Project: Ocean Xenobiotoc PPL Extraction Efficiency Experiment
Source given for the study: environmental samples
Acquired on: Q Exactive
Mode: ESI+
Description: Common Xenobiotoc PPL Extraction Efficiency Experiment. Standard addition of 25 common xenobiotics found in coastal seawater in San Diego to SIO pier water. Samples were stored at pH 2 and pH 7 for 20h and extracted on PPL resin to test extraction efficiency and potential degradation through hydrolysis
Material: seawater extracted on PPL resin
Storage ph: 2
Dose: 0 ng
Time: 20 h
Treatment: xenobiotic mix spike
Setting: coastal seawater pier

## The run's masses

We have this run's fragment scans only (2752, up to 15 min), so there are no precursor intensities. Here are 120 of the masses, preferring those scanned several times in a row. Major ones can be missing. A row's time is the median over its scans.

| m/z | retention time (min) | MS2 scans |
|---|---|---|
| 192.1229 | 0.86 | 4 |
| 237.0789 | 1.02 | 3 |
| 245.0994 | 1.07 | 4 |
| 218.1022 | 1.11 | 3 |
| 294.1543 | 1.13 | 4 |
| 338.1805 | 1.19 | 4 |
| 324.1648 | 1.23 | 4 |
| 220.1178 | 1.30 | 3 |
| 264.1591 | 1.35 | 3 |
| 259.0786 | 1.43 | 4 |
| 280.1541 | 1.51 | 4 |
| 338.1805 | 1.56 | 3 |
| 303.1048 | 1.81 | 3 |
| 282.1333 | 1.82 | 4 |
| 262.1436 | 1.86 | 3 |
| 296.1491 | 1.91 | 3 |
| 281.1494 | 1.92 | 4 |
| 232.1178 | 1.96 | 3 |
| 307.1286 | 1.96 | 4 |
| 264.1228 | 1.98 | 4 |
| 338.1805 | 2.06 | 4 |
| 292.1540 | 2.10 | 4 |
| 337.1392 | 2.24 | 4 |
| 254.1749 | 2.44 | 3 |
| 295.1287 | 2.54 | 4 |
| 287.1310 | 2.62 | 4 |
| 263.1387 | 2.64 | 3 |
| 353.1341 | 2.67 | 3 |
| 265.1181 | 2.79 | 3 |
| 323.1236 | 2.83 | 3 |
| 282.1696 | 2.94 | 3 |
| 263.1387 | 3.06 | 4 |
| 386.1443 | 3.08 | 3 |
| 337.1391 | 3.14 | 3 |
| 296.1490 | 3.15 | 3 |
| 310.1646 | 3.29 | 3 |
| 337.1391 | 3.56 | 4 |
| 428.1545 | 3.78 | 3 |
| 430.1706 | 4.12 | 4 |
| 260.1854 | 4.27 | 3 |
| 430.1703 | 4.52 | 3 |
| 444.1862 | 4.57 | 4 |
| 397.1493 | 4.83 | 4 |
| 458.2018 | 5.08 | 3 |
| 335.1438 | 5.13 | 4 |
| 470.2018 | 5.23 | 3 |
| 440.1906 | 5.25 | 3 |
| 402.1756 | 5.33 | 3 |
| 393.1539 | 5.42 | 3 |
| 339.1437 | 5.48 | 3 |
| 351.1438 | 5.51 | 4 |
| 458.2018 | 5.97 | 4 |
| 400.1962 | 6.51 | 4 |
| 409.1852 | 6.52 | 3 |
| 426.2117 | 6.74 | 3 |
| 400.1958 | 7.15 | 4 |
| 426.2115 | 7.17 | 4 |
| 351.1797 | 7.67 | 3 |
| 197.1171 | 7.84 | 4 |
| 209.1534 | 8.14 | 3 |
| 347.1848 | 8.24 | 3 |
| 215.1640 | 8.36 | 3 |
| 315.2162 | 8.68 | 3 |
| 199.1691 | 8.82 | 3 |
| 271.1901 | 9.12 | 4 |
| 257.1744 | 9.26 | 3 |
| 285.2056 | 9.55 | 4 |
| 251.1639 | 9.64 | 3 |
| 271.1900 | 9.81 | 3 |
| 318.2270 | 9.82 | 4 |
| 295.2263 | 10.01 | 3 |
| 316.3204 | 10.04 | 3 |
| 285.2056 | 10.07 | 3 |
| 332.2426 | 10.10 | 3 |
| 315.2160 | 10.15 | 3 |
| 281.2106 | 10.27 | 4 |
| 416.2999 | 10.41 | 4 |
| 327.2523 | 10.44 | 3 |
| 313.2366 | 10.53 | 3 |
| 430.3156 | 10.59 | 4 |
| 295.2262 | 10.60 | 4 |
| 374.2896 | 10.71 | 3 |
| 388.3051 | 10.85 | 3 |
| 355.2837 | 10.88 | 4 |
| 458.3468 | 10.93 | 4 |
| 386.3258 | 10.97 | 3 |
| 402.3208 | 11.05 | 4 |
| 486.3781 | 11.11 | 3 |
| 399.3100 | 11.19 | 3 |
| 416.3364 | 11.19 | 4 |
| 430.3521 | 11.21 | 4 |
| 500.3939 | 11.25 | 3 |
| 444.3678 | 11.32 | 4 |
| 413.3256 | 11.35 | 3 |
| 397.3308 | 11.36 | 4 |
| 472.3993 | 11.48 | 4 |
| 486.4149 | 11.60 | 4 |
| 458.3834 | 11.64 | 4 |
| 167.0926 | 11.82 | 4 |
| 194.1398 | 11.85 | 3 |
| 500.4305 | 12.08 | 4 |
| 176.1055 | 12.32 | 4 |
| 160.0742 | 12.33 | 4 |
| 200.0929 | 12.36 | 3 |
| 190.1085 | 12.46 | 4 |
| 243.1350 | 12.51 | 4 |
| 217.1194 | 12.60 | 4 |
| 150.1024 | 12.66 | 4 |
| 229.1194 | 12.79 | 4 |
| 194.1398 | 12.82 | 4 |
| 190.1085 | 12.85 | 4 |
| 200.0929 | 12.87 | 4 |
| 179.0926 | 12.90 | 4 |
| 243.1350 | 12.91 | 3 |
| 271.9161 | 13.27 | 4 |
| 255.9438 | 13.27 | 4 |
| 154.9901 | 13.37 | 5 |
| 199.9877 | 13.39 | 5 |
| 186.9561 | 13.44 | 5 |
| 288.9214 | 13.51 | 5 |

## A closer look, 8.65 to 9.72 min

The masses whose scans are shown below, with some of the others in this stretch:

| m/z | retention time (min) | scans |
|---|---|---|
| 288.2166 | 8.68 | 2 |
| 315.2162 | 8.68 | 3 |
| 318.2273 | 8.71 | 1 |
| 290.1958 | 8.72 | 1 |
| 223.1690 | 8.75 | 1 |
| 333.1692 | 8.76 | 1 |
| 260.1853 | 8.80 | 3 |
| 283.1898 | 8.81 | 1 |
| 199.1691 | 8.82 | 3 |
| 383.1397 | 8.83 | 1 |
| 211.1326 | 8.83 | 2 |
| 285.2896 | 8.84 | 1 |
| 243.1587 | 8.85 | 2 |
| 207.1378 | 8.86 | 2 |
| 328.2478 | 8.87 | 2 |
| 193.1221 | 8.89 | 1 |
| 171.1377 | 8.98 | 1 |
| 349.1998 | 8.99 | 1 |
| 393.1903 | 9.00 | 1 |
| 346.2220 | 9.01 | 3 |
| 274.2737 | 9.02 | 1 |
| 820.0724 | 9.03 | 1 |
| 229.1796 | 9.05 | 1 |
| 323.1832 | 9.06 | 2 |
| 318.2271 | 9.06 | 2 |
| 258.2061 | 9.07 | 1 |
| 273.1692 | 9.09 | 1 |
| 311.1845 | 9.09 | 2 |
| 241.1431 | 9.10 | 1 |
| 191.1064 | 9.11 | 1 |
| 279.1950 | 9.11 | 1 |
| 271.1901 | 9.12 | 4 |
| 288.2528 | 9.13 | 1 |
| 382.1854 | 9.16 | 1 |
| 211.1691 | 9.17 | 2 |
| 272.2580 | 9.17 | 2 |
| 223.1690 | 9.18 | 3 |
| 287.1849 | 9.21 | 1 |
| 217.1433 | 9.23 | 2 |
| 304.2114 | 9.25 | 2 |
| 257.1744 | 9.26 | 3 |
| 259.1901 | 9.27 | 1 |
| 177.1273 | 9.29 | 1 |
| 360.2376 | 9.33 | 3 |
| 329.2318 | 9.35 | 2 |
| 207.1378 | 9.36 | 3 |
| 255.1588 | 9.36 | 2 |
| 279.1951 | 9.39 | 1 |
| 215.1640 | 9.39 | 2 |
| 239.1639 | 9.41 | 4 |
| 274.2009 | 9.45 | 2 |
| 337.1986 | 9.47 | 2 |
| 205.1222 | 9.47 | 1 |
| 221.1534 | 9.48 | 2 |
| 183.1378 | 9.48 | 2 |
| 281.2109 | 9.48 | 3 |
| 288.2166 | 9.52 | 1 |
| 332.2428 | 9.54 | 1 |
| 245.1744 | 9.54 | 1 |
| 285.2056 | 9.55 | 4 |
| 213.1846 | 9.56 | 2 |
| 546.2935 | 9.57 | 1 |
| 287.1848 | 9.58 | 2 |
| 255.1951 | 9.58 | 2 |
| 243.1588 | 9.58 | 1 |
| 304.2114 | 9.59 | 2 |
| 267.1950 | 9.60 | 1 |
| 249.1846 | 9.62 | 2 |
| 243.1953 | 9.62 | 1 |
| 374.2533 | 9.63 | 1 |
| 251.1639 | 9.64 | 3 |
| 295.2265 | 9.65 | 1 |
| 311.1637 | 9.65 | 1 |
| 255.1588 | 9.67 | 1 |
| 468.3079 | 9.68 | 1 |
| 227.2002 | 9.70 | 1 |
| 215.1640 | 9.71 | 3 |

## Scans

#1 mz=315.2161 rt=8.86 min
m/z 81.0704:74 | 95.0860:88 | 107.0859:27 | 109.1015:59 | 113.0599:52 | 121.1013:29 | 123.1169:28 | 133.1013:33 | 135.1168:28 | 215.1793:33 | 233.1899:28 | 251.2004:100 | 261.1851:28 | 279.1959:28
Ion C17H31O5+, likely [M+H]+ of C17H30O5; structure open.
Peak assignments:
  81.0704 = C6H9+
  95.0860 = C7H11+
  107.0859 = C8H11+
  109.1015 = C8H13+
  113.0599 = C6H9O2+
  121.1013 = C9H13+
  123.1169 = C9H15+
  135.1168 = C10H15+
  215.1793 = C16H23+
  233.1899 = C16H25O+
  251.2004 = C16H27O2+ loss of CH2O2 + H2O
  261.1851 = C17H25O2+ loss of 3 H2O
  279.1959 = C17H27O3+ loss of 2 H2O

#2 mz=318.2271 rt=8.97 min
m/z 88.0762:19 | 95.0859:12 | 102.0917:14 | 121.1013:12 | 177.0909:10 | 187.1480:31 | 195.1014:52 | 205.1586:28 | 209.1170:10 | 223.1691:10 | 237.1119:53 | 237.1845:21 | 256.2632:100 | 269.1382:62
Composition C16H32NO5+; not identified further. A better scan would help confirm this.

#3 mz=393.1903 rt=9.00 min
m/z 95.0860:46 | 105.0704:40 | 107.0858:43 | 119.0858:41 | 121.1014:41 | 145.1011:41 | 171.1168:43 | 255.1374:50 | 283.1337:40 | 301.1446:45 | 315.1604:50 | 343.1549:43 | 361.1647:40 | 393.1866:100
Composition C21H29O7+; not identified further.
Peak assignments:
  95.0860 = C7H11+
  105.0704 = C8H9+
  107.0858 = C8H11+
  119.0858 = C9H11+
  121.1014 = C9H13+
  145.1011 = C11H13+
  171.1168 = C13H15+
  283.1337 = C18H19O3+
  301.1446 = C18H21O4+ loss of C3H8O3
  315.1604 = C19H23O4+ loss of C2H6O3
  343.1549 = C20H23O5+
  361.1647 = C20H25O6+ loss of CH4O

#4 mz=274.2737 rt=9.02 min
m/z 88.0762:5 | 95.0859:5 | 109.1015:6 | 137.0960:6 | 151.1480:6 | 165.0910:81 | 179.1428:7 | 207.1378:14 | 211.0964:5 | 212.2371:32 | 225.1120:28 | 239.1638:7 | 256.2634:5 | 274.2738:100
Ion formula probably C16H36NO2+.

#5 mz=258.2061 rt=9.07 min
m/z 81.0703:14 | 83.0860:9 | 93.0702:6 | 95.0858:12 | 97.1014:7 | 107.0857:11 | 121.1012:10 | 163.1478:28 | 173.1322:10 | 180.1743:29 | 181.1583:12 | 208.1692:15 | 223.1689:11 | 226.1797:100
Ion C14H28NO3+, likely [M+H]+ of C14H27NO3; structure open.
Candidates for C14H27NO3 [M+H]+, with the chance of each:
  COC(=O)CCCCCCCCCCCC(N)=O (in silico): 0.09
  14-amino-14-oxotetradecanoic acid, NC(=O)CCCCCCCCCCCCC(=O)O (in silico): 0.03
  not listed: 0.88
Peak assignments:
  81.0703 = C6H9+
  83.0860 = C6H11+
  93.0702 = C7H9+
  95.0858 = C7H11+
  97.1014 = C7H13+
  107.0857 = C8H11+
  121.1012 = C9H13+
  163.1478 = C12H19+
  173.1322 = C13H17+
  180.1743 = C12H22N+ loss of C2H6O3
  181.1583 = C12H21O+ loss of C2H7NO2
  208.1692 = C13H22NO+
  223.1689 = C14H23O2+ loss of H2O + NH3

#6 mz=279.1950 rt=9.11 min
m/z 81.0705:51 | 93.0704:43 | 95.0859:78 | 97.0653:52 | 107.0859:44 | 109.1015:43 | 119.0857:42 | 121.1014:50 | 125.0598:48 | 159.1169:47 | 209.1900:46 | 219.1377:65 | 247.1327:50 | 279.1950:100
Ion formula probably C17H27O3+.
Peak assignments:
  81.0705 = C6H9+
  93.0704 = C7H9+
  95.0859 = C7H11+
  97.0653 = C6H9O+
  107.0859 = C8H11+
  109.1015 = C8H13+
  119.0857 = C9H11+
  121.1014 = C9H13+
  125.0598 = C7H9O2+
  159.1169 = C12H15+
  209.1900 = C14H25O+ loss of C3H2O2
  219.1377 = C14H19O2+ loss of C3H8O
  279.1950 = C17H27O3+ precursor

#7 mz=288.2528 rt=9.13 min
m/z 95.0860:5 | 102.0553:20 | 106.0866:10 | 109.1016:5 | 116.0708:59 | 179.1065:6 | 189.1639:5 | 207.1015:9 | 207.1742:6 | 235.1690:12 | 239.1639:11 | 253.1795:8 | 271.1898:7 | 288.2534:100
Ion C16H34NO3+, likely [M+H]+ of C16H33NO3; structure open.
Peak assignments:
  95.0860 = C7H11+
  102.0553 = C4H8NO2+
  106.0866 = C4H12NO2+
  109.1016 = C8H13+
  116.0708 = C5H10NO2+
  189.1639 = C14H21+
  207.1742 = C14H23O+
  288.2534 = C16H34NO3+ precursor

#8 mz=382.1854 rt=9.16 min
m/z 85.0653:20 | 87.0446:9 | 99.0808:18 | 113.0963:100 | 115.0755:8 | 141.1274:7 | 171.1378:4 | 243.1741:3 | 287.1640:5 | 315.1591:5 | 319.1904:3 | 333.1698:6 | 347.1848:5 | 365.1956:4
Ion formula probably C19H28NO7+.
Peak assignments:
  85.0653 = C5H9O+
  87.0446 = C4H7O2+
  99.0808 = C6H11O+
  113.0963 = C7H13O+
  115.0755 = C6H11O2+
  141.1274 = C9H17O+
  287.1640 = C18H23O3+ loss of CH5NO4

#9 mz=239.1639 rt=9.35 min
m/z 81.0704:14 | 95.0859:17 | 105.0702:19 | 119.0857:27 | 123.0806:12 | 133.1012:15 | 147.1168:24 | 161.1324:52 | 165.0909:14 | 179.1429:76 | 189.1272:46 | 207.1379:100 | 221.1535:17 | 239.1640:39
Composition C14H23O3+; not identified further.
Peak assignments:
  81.0704 = C6H9+
  95.0859 = C7H11+
  105.0702 = C8H9+
  119.0857 = C9H11+
  123.0806 = C8H11O+
  147.1168 = C11H15+ loss of C3H8O3
  161.1324 = C12H17+ loss of C2H6O3
  165.0909 = C10H13O2+ loss of C4H10O
  179.1429 = C12H19O+ loss of C2H4O2
  189.1272 = C13H17O+
  207.1379 = C13H19O2+ loss of CH4O
  221.1535 = C14H21O2+ loss of H2O
  239.1640 = C14H23O3+ precursor

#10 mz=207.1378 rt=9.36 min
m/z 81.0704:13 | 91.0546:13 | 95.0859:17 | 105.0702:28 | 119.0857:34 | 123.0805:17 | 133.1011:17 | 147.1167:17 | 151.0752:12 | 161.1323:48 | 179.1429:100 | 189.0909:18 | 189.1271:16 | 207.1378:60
Composition C13H19O2+; not identified further.
Peak assignments:
  81.0704 = C6H9+
  91.0546 = C7H7+
  95.0859 = C7H11+
  105.0702 = C8H9+
  119.0857 = C9H11+ loss of C4H8O2
  123.0805 = C8H11O+ loss of C5H8O
  147.1167 = C11H15+ loss of C2H4O2
  151.0752 = C9H11O2+ loss of C4H8
  161.1323 = C12H17+ loss of CH2O2
  179.1429 = C12H19O+ loss of CO
  189.1271 = C13H17O+ loss of H2O
  207.1378 = C13H19O2+ precursor

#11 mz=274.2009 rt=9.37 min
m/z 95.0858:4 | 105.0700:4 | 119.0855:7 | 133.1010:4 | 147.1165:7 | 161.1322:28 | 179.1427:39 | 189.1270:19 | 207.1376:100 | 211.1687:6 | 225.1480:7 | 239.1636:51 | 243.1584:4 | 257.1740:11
Ion C14H28NO4+, likely [M+NH4]+ of C14H24O4; structure open.
Peak assignments:
  95.0858 = C7H11+
  105.0700 = C8H9+
  119.0855 = C9H11+
  147.1165 = C11H15+
  161.1322 = C12H17+
  179.1427 = C12H19O+
  189.1270 = C13H17O+
  207.1376 = C13H19O2+

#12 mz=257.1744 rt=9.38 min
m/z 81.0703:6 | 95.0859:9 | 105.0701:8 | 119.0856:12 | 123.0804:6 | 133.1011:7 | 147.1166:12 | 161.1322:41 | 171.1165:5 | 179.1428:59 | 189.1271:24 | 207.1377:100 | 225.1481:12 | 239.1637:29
Ion C14H25O4+, likely [M+H]+ of C14H24O4; structure open.
Peak assignments:
  81.0703 = C6H9+
  95.0859 = C7H11+
  105.0701 = C8H9+
  119.0856 = C9H11+
  123.0804 = C8H11O+
  147.1166 = C11H15+
  161.1322 = C12H17+
  171.1165 = C13H15+
  179.1428 = C12H19O+ loss of C2H6O3
  189.1271 = C13H17O+
  207.1377 = C13H19O2+
  225.1481 = C13H21O3+ loss of CH4O

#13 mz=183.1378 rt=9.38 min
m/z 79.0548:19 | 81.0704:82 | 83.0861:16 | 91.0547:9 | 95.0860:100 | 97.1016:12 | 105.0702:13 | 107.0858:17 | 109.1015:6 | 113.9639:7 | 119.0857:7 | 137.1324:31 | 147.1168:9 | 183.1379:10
Composition C11H19O2+; not identified further.
Peak assignments:
  79.0548 = C6H7+
  81.0704 = C6H9+
  83.0861 = C6H11+
  91.0547 = C7H7+
  95.0860 = C7H11+ loss of C4H8O2
  97.1016 = C7H13+ loss of C4H6O2
  105.0702 = C8H9+
  107.0858 = C8H11+ loss of C3H8O2
  109.1015 = C8H13+ loss of C3H6O2
  119.0857 = C9H11+
  137.1324 = C10H17+ loss of CH2O2
  147.1168 = C11H15+ loss of 2 H2O
  183.1379 = C11H19O2+ precursor

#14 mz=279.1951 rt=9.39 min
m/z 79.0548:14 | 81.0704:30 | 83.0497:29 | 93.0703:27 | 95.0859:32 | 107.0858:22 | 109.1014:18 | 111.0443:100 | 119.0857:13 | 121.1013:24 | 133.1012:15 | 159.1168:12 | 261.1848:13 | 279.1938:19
Composition C17H27O3+; not identified further.
Peak assignments:
  79.0548 = C6H7+
  81.0704 = C6H9+
  83.0497 = C5H7O+
  93.0703 = C7H9+
  95.0859 = C7H11+
  107.0858 = C8H11+
  109.1014 = C8H13+
  111.0443 = C6H7O2+
  119.0857 = C9H11+
  121.1013 = C9H13+
  159.1168 = C12H15+
  261.1848 = C17H25O2+ loss of H2O
  279.1938 = C17H27O3+ precursor

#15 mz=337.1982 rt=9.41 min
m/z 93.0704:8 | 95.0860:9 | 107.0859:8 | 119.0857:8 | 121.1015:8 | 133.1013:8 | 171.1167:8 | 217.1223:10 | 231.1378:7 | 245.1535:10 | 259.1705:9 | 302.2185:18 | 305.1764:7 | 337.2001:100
Composition C17H30NaO5+; not identified further. This ion alone may not settle the call.
Peak assignments:
  93.0704 = C7H9+
  95.0860 = C7H11+
  107.0859 = C8H11+
  119.0857 = C9H11+
  121.1015 = C9H13+
  171.1167 = C13H15+
  217.1223 = C14H17O2+
  231.1378 = C15H19O2+
  245.1535 = C16H21O2+
  259.1705 = C17H23O2+
  337.2001 = C17H30NaO5+ precursor

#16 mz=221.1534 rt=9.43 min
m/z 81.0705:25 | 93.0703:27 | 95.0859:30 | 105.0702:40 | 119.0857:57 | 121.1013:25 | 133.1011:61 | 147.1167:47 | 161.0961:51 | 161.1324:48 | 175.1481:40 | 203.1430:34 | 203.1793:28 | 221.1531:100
Composition C14H21O2+; not identified further.
Peak assignments:
  81.0705 = C6H9+
  93.0703 = C7H9+
  95.0859 = C7H11+
  105.0702 = C8H9+
  119.0857 = C9H11+
  121.1013 = C9H13+
  147.1167 = C11H15+ loss of C3H6O2
  161.0961 = C11H13O+ loss of C3H8O
  161.1324 = C12H17+ loss of C2H4O2
  175.1481 = C13H19+ loss of CH2O2
  203.1430 = C14H19O+ loss of H2O
  221.1531 = C14H21O2+ precursor

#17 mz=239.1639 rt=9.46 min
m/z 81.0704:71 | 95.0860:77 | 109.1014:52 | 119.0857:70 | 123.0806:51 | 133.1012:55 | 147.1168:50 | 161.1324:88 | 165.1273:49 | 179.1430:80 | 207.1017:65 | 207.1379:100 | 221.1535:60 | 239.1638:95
Composition C14H23O3+; not identified further.
Peak assignments:
  81.0704 = C6H9+
  95.0860 = C7H11+
  109.1014 = C8H13+
  119.0857 = C9H11+
  123.0806 = C8H11O+
  147.1168 = C11H15+ loss of C3H8O3
  161.1324 = C12H17+ loss of C2H6O3
  165.1273 = C11H17O+ loss of C3H6O2
  179.1430 = C12H19O+ loss of C2H4O2
  207.1379 = C13H19O2+ loss of CH4O
  221.1535 = C14H21O2+ loss of H2O
  239.1638 = C14H23O3+ precursor

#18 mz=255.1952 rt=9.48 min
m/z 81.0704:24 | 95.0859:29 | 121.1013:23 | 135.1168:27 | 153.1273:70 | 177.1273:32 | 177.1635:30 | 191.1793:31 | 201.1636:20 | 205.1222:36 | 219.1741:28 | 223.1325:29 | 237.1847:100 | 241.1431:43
Composition C15H27O3+; not identified further.
Peak assignments:
  81.0704 = C6H9+
  95.0859 = C7H11+
  121.1013 = C9H13+
  135.1168 = C10H15+
  153.1273 = C10H17O+
  177.1273 = C12H17O+
  177.1635 = C13H21+ loss of C2H6O3
  191.1793 = C14H23+ loss of CH2O2 + H2O
  201.1636 = C15H21+ loss of 3 H2O
  219.1741 = C15H23O+ loss of 2 H2O
  237.1847 = C15H25O2+ loss of H2O

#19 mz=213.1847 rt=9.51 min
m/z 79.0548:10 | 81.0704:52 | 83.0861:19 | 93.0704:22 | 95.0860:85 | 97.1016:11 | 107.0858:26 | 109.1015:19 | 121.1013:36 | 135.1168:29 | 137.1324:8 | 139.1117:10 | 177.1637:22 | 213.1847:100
Ion C13H25O2+, likely [M+H]+ of C13H24O2; structure open.
Peak assignments:
  79.0548 = C6H7+
  81.0704 = C6H9+
  83.0861 = C6H11+
  93.0704 = C7H9+
  95.0860 = C7H11+
  97.1016 = C7H13+
  107.0858 = C8H11+
  109.1015 = C8H13+
  135.1168 = C10H15+
  137.1324 = C10H17+ loss of C3H8O2
  139.1117 = C9H15O+ loss of C4H10O
  177.1637 = C13H21+ loss of 2 H2O
  213.1847 = C13H25O2+ precursor

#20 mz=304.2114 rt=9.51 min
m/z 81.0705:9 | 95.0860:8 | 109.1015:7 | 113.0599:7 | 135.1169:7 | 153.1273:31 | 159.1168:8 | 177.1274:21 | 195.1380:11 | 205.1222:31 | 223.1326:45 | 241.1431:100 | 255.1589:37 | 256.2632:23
Ion C15H30NO5+, likely [M+NH4]+ of C15H26O5; structure open.
Peak assignments:
  81.0705 = C6H9+
  95.0860 = C7H11+
  109.1015 = C8H13+
  113.0599 = C6H9O2+
  135.1169 = C10H15+
  153.1273 = C10H17O+
  159.1168 = C12H15+
  177.1274 = C12H17O+
  195.1380 = C12H19O2+
  205.1222 = C13H17O2+
  223.1326 = C13H19O3+
  241.1431 = C13H21O4+
  255.1589 = C14H23O4+

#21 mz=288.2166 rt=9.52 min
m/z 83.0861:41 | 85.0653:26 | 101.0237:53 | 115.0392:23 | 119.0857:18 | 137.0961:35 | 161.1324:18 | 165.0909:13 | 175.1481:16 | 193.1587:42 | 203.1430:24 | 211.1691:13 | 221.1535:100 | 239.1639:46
Ion C15H30NO4+, likely [M+NH4]+ of C15H26O4; structure open.
Peak assignments:
  83.0861 = C6H11+
  85.0653 = C5H9O+
  101.0237 = C4H5O3+
  115.0392 = C5H7O3+
  119.0857 = C9H11+
  137.0961 = C9H13O+
  161.1324 = C12H17+
  175.1481 = C13H19+
  193.1587 = C13H21O+
  203.1430 = C14H19O+
  211.1691 = C13H23O2+ loss of C2H7NO2
  221.1535 = C14H21O2+
  239.1639 = C14H23O3+

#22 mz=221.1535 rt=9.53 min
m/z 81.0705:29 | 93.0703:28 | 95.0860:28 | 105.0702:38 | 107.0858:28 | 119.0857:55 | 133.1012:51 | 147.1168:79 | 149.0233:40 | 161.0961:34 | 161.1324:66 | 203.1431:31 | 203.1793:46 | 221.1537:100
Composition C14H21O2+; not identified further.
Peak assignments:
  81.0705 = C6H9+
  93.0703 = C7H9+
  95.0860 = C7H11+
  105.0702 = C8H9+
  107.0858 = C8H11+
  119.0857 = C9H11+
  147.1168 = C11H15+ loss of C3H6O2
  161.0961 = C11H13O+ loss of C3H8O
  161.1324 = C12H17+ loss of C2H4O2
  203.1431 = C14H19O+ loss of H2O
  221.1537 = C14H21O2+ precursor

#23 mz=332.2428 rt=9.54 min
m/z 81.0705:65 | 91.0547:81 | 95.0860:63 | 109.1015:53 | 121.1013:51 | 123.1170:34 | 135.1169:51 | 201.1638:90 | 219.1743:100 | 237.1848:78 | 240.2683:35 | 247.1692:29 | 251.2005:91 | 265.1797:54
Composition C17H34NO5+; not identified further.
Peak assignments:
  81.0705 = C6H9+
  91.0547 = C7H7+
  95.0860 = C7H11+
  109.1015 = C8H13+
  121.1013 = C9H13+
  123.1170 = C9H15+
  135.1169 = C10H15+
  201.1638 = C15H21+
  219.1743 = C15H23O+
  237.1848 = C15H25O2+
  247.1692 = C16H23O2+
  251.2005 = C16H27O2+
  265.1797 = C16H25O3+

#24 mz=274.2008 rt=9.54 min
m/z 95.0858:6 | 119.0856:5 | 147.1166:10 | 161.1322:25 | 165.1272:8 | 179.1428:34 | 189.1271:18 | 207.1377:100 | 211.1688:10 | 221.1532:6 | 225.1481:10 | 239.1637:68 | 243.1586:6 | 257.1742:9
Ion C14H28NO4+, likely [M+NH4]+ of C14H24O4; structure open.
Peak assignments:
  95.0858 = C7H11+
  119.0856 = C9H11+
  147.1166 = C11H15+
  161.1322 = C12H17+
  165.1272 = C11H17O+
  179.1428 = C12H19O+
  189.1271 = C13H17O+
  207.1377 = C13H19O2+
  211.1688 = C13H23O2+ loss of CH5NO2
  221.1532 = C14H21O2+ loss of 2 H2O + NH3
  225.1481 = C13H21O3+

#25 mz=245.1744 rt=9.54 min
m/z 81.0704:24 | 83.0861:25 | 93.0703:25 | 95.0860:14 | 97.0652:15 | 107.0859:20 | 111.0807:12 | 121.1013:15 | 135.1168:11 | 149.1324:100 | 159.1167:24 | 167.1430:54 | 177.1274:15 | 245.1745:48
Ion C13H25O4+, likely [M+H]+ of C13H24O4; structure open.
Candidates for C13H24O4 [M+H]+, with the chance of each:
  12-methoxy-12-oxododecanoic acid, COC(=O)CCCCCCCCCCC(=O)O: 0.08
  Brassylic acid, O=C(O)CCCCCCCCCCCC(=O)O: 0.03
  not listed: 0.89
Peak assignments:
  81.0704 = C6H9+
  83.0861 = C6H11+
  93.0703 = C7H9+
  95.0860 = C7H11+
  97.0652 = C6H9O+
  107.0859 = C8H11+
  111.0807 = C7H11O+
  121.1013 = C9H13+
  135.1168 = C10H15+
  149.1324 = C11H17+
  159.1167 = C12H15+
  167.1430 = C11H19O+ loss of C2H6O3
  177.1274 = C12H17O+
  245.1745 = C13H25O4+ precursor

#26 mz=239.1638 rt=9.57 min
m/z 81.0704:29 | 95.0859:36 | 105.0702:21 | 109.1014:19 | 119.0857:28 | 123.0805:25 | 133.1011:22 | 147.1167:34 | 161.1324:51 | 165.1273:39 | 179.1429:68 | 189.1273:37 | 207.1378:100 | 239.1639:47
Composition C14H23O3+; not identified further.
Peak assignments:
  81.0704 = C6H9+
  95.0859 = C7H11+
  105.0702 = C8H9+
  109.1014 = C8H13+
  119.0857 = C9H11+
  123.0805 = C8H11O+
  147.1167 = C11H15+ loss of C3H8O3
  161.1324 = C12H17+ loss of C2H6O3
  165.1273 = C11H17O+ loss of C3H6O2
  179.1429 = C12H19O+ loss of C2H4O2
  189.1273 = C13H17O+
  207.1378 = C13H19O2+ loss of CH4O
  239.1639 = C14H23O3+ precursor

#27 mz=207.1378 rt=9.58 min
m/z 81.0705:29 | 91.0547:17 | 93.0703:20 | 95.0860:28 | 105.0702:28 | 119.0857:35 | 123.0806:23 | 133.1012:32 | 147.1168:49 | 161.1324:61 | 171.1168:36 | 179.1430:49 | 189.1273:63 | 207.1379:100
Composition C13H19O2+; not identified further.
Peak assignments:
  81.0705 = C6H9+
  91.0547 = C7H7+
  93.0703 = C7H9+
  95.0860 = C7H11+
  105.0702 = C8H9+
  119.0857 = C9H11+ loss of C4H8O2
  123.0806 = C8H11O+ loss of C5H8O
  147.1168 = C11H15+ loss of C2H4O2
  161.1324 = C12H17+ loss of CH2O2
  171.1168 = C13H15+ loss of 2 H2O
  179.1430 = C12H19O+ loss of CO
  189.1273 = C13H17O+ loss of H2O
  207.1379 = C13H19O2+ precursor

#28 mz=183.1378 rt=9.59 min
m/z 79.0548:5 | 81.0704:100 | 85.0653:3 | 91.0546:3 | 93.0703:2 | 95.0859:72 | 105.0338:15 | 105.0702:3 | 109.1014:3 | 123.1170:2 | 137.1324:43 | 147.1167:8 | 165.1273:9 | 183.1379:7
Composition C11H19O2+; not identified further.
Peak assignments:
  79.0548 = C6H7+
  81.0704 = C6H9+
  95.0859 = C7H11+ loss of C4H8O2
  137.1324 = C10H17+ loss of CH2O2
  147.1167 = C11H15+ loss of 2 H2O
  165.1273 = C11H17O+ loss of H2O
  183.1379 = C11H19O2+ precursor

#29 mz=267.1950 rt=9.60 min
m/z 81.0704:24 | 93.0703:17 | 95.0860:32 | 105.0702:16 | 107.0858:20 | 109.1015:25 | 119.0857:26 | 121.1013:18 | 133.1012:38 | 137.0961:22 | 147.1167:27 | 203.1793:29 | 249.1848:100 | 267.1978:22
Composition C16H27O3+; not identified further.
Peak assignments:
  81.0704 = C6H9+
  93.0703 = C7H9+
  95.0860 = C7H11+
  105.0702 = C8H9+
  107.0858 = C8H11+
  109.1015 = C8H13+
  119.0857 = C9H11+
  121.1013 = C9H13+
  137.0961 = C9H13O+
  147.1167 = C11H15+
  203.1793 = C15H23+ loss of CH2O2 + H2O
  249.1848 = C16H25O2+ loss of H2O
  267.1978 = C16H27O3+ precursor

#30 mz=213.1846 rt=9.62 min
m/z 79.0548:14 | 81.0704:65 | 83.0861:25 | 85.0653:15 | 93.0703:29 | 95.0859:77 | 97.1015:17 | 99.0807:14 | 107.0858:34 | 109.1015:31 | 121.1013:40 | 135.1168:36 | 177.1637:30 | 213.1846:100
Ion C13H25O2+, likely [M+H]+ of C13H24O2; structure open.
Peak assignments:
  79.0548 = C6H7+
  81.0704 = C6H9+
  83.0861 = C6H11+
  85.0653 = C5H9O+
  93.0703 = C7H9+
  95.0859 = C7H11+
  97.1015 = C7H13+
  99.0807 = C6H11O+
  107.0858 = C8H11+
  109.1015 = C8H13+
  135.1168 = C10H15+
  177.1637 = C13H21+ loss of 2 H2O
  213.1846 = C13H25O2+ precursor

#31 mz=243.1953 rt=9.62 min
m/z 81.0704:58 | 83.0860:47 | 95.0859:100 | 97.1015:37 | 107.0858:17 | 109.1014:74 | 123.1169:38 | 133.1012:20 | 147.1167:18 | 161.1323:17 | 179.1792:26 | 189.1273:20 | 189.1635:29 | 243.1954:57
Level 3: related to the [M+H-H2O]+ ion of Brassylic acid, O=C(O)CCCCCCCCCCCC(=O)O, with +CH4 (+16.0313 Da). That gives C14H27O3+. Treat the relationship as a lead only.
Peak assignments:
  81.0704 = C6H9+
  83.0860 = C6H11+
  95.0859 = C7H11+
  97.1015 = C7H13+
  107.0858 = C8H11+
  109.1014 = C8H13+
  123.1169 = C9H15+
  147.1167 = C11H15+
  161.1323 = C12H17+
  179.1792 = C13H23+ loss of CH2O2 + H2O
  189.1635 = C14H21+ loss of 3 H2O
  243.1954 = C14H27O3+ precursor

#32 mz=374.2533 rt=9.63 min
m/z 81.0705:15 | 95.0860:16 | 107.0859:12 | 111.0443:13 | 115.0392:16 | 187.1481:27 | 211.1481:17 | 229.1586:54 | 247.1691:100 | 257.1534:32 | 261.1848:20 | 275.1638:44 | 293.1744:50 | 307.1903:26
Ion C19H36NO6+, likely [M+NH4]+ of C19H32O6; structure open.
Peak assignments:
  81.0705 = C6H9+
  95.0860 = C7H11+
  107.0859 = C8H11+
  111.0443 = C6H7O2+
  115.0392 = C5H7O3+
  187.1481 = C14H19+
  211.1481 = C16H19+
  229.1586 = C16H21O+
  247.1691 = C16H23O2+
  257.1534 = C17H21O2+
  261.1848 = C17H25O2+
  307.1903 = C18H27O4+

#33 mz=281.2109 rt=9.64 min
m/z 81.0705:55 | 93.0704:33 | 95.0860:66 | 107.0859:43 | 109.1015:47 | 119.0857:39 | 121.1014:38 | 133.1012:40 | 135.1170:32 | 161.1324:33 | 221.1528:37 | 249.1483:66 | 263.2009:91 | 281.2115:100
Composition C17H29O3+; not identified further.
Peak assignments:
  81.0705 = C6H9+
  93.0704 = C7H9+
  95.0860 = C7H11+
  107.0859 = C8H11+
  109.1015 = C8H13+
  119.0857 = C9H11+
  121.1014 = C9H13+
  135.1170 = C10H15+
  161.1324 = C12H17+
  263.2009 = C17H27O2+ loss of H2O
  281.2115 = C17H29O3+ precursor

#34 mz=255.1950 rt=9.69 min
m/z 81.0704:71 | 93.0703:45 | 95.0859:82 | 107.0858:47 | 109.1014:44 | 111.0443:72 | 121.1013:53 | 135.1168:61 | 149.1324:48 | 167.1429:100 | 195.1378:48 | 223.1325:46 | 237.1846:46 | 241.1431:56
Composition C15H27O3+; not identified further.
Peak assignments:
  81.0704 = C6H9+
  93.0703 = C7H9+
  95.0859 = C7H11+
  107.0858 = C8H11+
  109.1014 = C8H13+
  111.0443 = C6H7O2+
  121.1013 = C9H13+
  135.1168 = C10H15+
  149.1324 = C11H17+
  167.1429 = C11H19O+ loss of C4H8O2
  195.1378 = C12H19O2+ loss of C3H8O
  237.1846 = C15H25O2+ loss of H2O

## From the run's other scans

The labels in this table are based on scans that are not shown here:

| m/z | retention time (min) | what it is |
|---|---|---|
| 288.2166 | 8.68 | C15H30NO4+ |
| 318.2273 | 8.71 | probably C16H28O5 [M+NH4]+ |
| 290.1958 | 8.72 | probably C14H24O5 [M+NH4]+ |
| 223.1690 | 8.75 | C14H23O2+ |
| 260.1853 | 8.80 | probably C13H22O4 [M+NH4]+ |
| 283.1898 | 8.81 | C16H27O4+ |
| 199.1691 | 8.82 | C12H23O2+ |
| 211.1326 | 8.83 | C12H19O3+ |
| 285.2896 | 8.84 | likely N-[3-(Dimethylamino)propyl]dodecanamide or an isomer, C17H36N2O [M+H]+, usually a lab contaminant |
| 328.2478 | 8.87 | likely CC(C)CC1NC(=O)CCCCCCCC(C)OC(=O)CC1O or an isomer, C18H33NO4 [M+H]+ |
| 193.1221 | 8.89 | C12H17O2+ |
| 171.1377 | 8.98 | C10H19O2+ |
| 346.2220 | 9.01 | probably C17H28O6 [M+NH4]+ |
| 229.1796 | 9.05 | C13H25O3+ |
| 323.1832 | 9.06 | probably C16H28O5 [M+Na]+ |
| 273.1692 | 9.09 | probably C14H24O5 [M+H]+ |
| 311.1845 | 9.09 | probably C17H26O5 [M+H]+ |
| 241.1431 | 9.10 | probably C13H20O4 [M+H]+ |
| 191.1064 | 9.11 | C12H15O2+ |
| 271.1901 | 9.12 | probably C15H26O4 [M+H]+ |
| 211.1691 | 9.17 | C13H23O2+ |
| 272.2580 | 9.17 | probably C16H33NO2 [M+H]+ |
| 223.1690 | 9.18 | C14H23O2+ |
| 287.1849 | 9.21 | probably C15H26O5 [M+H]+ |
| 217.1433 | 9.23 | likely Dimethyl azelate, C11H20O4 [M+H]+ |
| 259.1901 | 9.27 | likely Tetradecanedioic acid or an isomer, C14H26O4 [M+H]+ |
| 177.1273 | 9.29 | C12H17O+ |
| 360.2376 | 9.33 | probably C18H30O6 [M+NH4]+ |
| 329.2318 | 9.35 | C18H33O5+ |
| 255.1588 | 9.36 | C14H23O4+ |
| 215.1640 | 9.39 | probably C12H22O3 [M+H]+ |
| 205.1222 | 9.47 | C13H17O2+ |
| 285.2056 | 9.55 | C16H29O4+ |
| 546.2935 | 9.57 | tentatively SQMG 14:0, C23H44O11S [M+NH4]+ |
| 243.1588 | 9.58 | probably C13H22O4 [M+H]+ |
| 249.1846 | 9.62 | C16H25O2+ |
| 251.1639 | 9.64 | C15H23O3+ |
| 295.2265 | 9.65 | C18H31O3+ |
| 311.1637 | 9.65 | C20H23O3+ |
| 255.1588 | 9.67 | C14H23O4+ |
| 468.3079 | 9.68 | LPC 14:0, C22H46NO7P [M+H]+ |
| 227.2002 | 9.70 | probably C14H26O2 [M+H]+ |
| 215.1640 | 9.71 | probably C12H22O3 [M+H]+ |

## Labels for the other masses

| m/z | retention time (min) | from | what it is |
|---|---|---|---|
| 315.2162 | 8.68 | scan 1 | probably C17H30O5 [M+H]+ |
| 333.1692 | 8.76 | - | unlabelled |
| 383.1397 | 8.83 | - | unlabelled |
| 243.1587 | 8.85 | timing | probably [M+H]+ of the molecule that gives 260.1853 (C13H22O4) |
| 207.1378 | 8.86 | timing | probably [M+H-2H2O]+ of the molecule that gives 260.1853 (C13H22O4) |
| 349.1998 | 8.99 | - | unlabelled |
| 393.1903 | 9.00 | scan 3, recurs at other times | C21H29O7+ (perhaps background, or a peak's tail) |
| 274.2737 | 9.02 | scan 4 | tentatively C16H36NO2+ |
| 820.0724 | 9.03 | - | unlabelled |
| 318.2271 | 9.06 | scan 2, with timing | probably [M+NH4]+ of the molecule that gives 323.1832 (C16H28O5) |
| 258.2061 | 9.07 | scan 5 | probably C14H27NO3 [M+H]+ |
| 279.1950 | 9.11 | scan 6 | tentatively C17H27O3+ |
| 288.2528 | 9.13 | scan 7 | probably C16H33NO3 [M+H]+ |
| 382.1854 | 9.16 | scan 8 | tentatively C19H28NO7+ |
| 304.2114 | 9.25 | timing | probably [M+NH4]+ of the molecule that gives 287.1849 (C15H26O5) |
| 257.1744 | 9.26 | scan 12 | probably C14H24O4 [M+H]+ |
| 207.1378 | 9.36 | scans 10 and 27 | C13H19O2+ |
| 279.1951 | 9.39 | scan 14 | C17H27O3+ |
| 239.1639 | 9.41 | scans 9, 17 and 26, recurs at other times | C14H23O3+ (perhaps background, or a peak's tail) |
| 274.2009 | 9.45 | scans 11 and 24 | probably C14H24O4 [M+NH4]+ |
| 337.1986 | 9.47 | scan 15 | probably C17H30NaO5+ |
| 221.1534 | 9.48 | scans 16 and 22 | C14H21O2+ |
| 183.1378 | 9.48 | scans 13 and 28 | C11H19O2+ |
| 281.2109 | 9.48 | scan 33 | C17H29O3+ |
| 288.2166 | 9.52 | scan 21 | probably C15H26O4 [M+NH4]+ |
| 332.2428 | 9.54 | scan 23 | C17H34NO5+ |
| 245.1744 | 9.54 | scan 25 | probably C13H24O4 [M+H]+ |
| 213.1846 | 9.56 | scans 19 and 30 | probably C13H24O2 [M+H]+ |
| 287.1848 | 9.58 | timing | probably [M+H]+ of the molecule that gives 304.2114 (C15H26O5) |
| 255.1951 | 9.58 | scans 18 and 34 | C15H27O3+ |
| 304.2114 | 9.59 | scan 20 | probably C15H26O5 [M+NH4]+ |
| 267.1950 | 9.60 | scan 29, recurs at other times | C16H27O3+ (perhaps background, or a peak's tail) |
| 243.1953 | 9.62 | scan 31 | C14H27O3+ |
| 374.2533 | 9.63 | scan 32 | probably C19H32O6 [M+NH4]+ |

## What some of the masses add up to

- At 8.80 min, 3 masses probably come from one molecule, C13H22O4: 260.1853 [M+NH4]+, 243.1587 [M+H]+ and 207.1378 [M+H-2H2O]+.
- At 9.06 min, 2 masses probably come from one molecule, C16H28O5: 323.1832 [M+Na]+ and 318.2271 [M+NH4]+.
- At 9.21 min, 2 masses probably come from one molecule, C15H26O5: 287.1849 [M+H]+ and 304.2114 [M+NH4]+.
- At 9.59 min, 2 masses probably come from one molecule, C15H26O5: 304.2114 [M+NH4]+ and 287.1848 [M+H]+.